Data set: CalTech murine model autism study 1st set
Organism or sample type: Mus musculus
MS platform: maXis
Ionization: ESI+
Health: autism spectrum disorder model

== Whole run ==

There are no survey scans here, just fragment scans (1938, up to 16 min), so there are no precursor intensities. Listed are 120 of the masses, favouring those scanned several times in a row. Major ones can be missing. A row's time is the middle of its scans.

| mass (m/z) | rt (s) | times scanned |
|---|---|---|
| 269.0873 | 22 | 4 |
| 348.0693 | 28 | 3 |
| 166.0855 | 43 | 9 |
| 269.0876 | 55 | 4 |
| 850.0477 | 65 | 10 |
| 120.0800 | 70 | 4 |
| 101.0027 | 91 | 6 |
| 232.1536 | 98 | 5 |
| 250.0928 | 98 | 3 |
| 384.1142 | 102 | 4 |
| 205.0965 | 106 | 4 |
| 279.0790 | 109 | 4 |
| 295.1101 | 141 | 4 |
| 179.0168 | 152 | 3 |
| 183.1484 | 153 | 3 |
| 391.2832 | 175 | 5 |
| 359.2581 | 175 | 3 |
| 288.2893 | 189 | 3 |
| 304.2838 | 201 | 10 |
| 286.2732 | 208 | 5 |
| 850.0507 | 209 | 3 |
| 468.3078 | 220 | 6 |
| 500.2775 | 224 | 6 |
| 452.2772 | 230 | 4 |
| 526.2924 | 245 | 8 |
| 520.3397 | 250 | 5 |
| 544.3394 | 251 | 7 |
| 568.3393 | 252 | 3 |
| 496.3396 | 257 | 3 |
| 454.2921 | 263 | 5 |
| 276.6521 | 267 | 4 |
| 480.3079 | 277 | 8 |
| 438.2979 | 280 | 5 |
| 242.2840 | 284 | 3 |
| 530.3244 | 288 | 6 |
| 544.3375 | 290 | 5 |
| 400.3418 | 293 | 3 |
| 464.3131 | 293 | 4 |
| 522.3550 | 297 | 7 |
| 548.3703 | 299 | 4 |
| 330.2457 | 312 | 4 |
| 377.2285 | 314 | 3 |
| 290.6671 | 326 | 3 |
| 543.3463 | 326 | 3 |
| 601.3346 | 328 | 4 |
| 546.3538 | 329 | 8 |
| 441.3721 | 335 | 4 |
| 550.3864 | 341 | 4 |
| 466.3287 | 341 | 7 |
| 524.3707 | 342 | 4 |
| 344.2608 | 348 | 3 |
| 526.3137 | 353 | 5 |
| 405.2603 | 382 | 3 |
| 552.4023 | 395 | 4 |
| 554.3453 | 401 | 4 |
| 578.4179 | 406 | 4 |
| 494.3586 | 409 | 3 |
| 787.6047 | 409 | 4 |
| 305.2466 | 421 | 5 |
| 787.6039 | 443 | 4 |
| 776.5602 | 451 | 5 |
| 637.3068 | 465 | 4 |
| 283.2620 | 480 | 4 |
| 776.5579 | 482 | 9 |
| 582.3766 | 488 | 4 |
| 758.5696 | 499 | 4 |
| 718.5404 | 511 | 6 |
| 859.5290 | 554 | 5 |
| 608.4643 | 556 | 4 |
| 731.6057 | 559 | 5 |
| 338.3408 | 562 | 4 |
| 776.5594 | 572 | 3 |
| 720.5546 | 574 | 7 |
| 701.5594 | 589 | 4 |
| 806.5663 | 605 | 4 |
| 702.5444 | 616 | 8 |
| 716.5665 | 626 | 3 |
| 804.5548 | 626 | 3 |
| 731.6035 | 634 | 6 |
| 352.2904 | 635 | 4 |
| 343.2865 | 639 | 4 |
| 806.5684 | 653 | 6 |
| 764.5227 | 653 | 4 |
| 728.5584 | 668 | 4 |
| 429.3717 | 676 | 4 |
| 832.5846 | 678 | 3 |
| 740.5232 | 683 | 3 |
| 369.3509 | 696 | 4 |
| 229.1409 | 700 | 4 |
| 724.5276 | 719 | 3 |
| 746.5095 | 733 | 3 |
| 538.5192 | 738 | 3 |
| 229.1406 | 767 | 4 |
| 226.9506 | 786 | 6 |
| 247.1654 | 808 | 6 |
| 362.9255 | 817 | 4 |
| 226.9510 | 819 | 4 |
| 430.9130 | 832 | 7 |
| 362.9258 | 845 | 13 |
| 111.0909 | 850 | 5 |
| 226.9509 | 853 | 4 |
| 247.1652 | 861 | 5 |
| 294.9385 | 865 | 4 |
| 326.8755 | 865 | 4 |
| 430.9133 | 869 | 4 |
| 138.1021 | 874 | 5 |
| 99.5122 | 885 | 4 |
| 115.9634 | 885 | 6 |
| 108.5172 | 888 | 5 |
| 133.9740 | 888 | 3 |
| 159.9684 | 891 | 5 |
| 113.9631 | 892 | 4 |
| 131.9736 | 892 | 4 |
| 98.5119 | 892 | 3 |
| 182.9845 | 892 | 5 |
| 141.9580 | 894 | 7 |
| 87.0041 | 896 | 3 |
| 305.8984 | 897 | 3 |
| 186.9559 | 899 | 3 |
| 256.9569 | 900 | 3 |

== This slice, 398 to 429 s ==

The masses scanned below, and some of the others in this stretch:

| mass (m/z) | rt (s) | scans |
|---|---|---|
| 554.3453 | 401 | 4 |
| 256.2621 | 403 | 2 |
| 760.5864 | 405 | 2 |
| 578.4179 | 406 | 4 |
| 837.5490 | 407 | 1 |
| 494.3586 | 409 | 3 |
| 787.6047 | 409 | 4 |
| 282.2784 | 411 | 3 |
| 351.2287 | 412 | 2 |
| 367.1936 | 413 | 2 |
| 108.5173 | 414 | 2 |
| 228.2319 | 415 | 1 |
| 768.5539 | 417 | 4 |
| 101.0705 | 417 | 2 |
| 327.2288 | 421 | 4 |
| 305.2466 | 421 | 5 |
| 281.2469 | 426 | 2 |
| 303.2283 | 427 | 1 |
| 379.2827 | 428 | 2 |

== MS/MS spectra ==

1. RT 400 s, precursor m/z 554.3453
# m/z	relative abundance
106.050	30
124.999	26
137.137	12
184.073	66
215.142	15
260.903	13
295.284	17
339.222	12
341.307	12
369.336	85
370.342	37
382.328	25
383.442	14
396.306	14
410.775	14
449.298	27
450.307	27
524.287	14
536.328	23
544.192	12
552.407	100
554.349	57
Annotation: Fragments with one fitting formula: 106.050 C3H8NO3+. Formula: undetermined. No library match.

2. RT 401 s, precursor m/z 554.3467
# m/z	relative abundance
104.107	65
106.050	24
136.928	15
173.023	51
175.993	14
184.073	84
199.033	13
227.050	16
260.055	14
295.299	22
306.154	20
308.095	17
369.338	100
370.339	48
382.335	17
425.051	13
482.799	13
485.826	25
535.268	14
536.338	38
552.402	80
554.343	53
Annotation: Ion formula C26H53NO9P+; adduct and structure open. A better scan would help confirm this.

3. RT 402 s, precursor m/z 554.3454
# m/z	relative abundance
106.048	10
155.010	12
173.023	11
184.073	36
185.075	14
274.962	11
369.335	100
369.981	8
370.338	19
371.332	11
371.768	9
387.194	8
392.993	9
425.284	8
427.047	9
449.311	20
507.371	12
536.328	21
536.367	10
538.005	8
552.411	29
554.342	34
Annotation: Tentatively the lipid LPS 20:0 (C26H52NO9P, [M+H]+).
Peaks: m/z 554.342 C26H53NO9P+ precursor; m/z 369.335 C23H45O3+; m/z 184.073 C5H15NO4P+; m/z 155.010 C3H8O5P+

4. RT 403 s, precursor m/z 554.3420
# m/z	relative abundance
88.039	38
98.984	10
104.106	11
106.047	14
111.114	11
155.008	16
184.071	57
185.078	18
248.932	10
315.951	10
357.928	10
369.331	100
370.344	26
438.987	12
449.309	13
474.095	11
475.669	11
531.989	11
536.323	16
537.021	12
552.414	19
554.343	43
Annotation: Ion formula C26H53NO9P+; adduct and structure open. A better scan would help confirm this.

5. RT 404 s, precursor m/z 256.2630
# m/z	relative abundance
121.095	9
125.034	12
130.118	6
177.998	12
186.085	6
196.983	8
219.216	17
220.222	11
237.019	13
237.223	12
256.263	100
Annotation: Tentative composition C16H34NO+. A better scan would help confirm this.

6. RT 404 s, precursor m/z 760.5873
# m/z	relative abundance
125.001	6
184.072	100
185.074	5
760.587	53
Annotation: Level 3: PC 34:1 | C42H82NO8P | [M+H]+.
Peaks: m/z 760.587 C42H83NO8P+ precursor; m/z 184.072 C5H15NO4P+

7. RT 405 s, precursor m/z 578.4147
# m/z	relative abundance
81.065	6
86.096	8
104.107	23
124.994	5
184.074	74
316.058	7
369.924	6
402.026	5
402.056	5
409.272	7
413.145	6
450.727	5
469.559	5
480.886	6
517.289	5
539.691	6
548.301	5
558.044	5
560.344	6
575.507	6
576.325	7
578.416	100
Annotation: Fragments are those of a lysophosphatidylcholine. Mass fits LPC 22:1, C30H60NO7P, as [M+H]+. Double-bond position and branching are not determined.
Peaks: m/z 578.416 C30H61NO7P+ precursor; m/z 409.272 C20H42O6P+; m/z 104.107 C5H14NO+; m/z 86.096 C5H12N+

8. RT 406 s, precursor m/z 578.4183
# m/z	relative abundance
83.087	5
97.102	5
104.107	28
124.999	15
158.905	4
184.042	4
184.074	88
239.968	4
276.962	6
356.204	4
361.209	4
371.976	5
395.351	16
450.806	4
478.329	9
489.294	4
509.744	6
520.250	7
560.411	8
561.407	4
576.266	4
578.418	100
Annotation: Fragments are those of a lysophosphatidylcholine. Mass fits LPC 22:1, C30H60NO7P, as [M+H]+. The chain is known only by its carbons and double bonds.
Peaks: m/z 578.418 C30H61NO7P+ precursor; m/z 478.329 C24H49NO6P+; m/z 395.351 C25H47O3+; m/z 124.999 C2H6O4P+; m/z 104.107 C5H14NO+; m/z 97.102 C7H13+

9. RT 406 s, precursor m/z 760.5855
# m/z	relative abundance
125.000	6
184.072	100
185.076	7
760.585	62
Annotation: Lipid: PC 34:1 (C42H82NO8P, [M+H]+). Sum composition; the individual chains are not resolved.
Peaks: m/z 760.585 C42H83NO8P+ precursor; m/z 184.072 C5H15NO4P+; m/z 125.000 C2H6O4P+

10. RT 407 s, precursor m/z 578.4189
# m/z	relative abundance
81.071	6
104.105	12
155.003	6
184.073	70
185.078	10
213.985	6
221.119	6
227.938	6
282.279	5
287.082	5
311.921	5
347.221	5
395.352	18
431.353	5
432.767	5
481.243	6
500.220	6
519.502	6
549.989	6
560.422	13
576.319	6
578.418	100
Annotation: lysophosphatidylcholine; LPC 22:1; C30H60NO7P; [M+H]+. Double-bond position and branching are not determined.
Peaks: m/z 578.418 C30H61NO7P+ precursor; m/z 431.353 C28H47O3+; m/z 395.352 C25H47O3+; m/z 282.279 C18H36NO+; m/z 184.073 C5H15NO4P+; m/z 81.071 C6H9+

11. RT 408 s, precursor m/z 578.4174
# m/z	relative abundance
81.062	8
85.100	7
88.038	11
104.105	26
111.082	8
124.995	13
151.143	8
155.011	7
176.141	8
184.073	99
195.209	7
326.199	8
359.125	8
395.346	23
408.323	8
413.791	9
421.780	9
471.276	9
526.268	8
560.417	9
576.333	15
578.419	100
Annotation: Likely the lipid LPC 22:1 (C30H60NO7P, [M+H]+).
Peaks: m/z 578.419 C30H61NO7P+ precursor; m/z 408.323 C21H47NO4P+; m/z 184.073 C5H15NO4P+; m/z 88.038 C3H6NO2+; m/z 85.100 C6H13+

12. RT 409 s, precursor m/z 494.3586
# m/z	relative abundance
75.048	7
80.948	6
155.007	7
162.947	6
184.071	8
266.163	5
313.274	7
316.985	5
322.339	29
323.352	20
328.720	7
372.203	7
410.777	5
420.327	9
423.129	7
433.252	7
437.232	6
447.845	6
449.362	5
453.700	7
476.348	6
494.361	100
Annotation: Tentative composition C25H53NO6P+.

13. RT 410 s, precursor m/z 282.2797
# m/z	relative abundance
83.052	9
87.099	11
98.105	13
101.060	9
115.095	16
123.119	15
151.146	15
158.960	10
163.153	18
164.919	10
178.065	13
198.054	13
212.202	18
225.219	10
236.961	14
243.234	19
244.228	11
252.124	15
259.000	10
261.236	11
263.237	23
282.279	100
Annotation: Ion formula C18H36NO+; adduct and structure open. A better scan would help confirm this. Much of the strong signal is not assigned to this ion.

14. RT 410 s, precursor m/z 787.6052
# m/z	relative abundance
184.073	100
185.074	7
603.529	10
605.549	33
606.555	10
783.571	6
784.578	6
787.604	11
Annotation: Tentative composition C44H85NO8P+. The selected precursor is its M+1 isotope peak.

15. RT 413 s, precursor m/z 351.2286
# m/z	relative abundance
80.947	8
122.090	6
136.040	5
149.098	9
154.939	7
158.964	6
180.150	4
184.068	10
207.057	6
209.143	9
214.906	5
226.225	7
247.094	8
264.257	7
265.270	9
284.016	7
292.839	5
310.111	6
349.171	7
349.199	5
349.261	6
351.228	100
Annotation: Ion formula C22H32NaO2+; adduct and structure open. This ion alone may not settle the call.

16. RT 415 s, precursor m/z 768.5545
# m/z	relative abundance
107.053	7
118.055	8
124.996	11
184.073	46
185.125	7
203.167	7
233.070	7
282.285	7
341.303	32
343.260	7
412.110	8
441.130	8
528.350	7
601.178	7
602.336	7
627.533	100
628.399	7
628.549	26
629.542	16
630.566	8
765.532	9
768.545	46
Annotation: Ion formula C43H79NO8P+; adduct and structure open.
Peaks: m/z 768.545 C43H79NO8P+ precursor; m/z 628.399 C33H59NO8P+; m/z 627.533 C41H71O4+; m/z 343.260 C23H35O2+; m/z 341.303 C21H41O3+; m/z 184.073 C5H15NO4P+

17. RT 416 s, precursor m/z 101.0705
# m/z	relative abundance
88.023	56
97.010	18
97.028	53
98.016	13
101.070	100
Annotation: Tentative composition C4H9N2O+. A better scan would help confirm this. Much of the strong signal is not assigned to this ion.

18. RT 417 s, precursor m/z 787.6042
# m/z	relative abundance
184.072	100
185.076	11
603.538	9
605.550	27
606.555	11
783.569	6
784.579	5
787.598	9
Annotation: Ion formula C44H85NO8P+; adduct and structure open. The selected precursor is its M+1 isotope peak.

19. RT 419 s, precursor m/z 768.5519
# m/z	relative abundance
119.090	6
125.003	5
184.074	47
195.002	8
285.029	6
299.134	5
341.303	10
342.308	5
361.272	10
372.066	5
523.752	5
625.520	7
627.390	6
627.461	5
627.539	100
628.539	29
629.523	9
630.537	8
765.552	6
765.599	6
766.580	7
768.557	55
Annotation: Ion formula C43H79NO8P+; adduct and structure open.

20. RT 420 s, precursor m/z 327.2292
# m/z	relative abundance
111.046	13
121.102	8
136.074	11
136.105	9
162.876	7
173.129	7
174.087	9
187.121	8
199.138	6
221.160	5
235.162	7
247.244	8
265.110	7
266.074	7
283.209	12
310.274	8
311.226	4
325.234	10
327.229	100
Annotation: Ion formula C20H32NaO2+; adduct and structure open. This ion alone may not settle the call.

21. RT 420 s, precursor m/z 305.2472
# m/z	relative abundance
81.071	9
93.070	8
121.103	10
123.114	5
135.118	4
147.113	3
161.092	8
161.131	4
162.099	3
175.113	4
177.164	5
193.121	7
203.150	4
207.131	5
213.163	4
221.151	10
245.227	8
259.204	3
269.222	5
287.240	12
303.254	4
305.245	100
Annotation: Ion formula C20H33O2+; adduct and structure open.

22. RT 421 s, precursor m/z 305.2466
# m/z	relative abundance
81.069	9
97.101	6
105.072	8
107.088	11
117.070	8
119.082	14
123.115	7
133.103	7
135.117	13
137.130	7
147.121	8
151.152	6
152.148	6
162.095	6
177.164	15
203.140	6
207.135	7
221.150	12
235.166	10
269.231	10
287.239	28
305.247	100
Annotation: Ion formula C20H33O2+; adduct and structure open.

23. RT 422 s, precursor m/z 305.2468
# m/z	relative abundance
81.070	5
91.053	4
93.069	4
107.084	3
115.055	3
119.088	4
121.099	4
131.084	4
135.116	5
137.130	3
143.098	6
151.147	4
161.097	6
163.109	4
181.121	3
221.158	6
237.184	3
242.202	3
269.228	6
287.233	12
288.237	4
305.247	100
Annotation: Ion formula C20H33O2+; adduct and structure open.

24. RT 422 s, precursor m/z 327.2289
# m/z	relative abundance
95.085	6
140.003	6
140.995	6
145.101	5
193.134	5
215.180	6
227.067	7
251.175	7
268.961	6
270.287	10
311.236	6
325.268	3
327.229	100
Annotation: Ion formula C20H32NaO2+; adduct and structure open. This ion alone may not settle the call.

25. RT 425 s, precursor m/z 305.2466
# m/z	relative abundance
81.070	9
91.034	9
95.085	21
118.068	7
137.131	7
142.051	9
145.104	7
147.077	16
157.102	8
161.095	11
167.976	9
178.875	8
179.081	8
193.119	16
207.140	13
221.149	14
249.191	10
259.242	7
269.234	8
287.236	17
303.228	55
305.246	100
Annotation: Ion formula C20H33O2+; adduct and structure open.

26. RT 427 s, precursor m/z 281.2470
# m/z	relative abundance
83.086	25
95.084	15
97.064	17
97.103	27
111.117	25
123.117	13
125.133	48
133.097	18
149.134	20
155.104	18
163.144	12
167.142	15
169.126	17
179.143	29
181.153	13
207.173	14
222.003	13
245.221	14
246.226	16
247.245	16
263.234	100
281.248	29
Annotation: Ion formula C18H33O2+; adduct and structure open.

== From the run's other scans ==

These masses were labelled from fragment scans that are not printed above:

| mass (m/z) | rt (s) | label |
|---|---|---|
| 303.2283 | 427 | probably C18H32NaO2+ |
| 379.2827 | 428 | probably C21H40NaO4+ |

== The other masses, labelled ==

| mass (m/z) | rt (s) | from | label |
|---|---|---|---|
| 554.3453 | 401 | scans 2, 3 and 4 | tentatively LPS 20:0, C26H52NO9P [M+H]+ |
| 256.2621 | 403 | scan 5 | tentatively C16H34NO+ |
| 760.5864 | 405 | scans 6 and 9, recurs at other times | PC 34:1, C42H82NO8P [M+H]+ (perhaps background, or a peak's tail) |
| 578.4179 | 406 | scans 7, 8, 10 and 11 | LPC 22:1, C30H60NO7P [M+H]+ |
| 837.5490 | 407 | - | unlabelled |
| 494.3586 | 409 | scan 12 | tentatively C25H53NO6P+ |
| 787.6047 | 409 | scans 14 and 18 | perhaps an isotope peak of C44H85NO8P+ |
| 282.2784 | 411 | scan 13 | probably C18H36NO+ (the spectrum may be mixed) |
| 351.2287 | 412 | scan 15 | probably C22H32NaO2+ |
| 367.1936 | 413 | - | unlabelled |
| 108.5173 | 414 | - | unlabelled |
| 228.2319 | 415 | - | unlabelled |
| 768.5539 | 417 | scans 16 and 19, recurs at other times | C43H79NO8P+ (perhaps background, or a peak's tail) |
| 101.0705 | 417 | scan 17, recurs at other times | tentatively C4H9N2O+ (the spectrum may be mixed) (perhaps background, or a peak's tail) |
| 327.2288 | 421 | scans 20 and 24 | probably C20H32NaO2+ |
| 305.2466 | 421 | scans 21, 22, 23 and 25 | probably C20H33O2+ |
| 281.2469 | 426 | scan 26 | probably C18H33O2+ |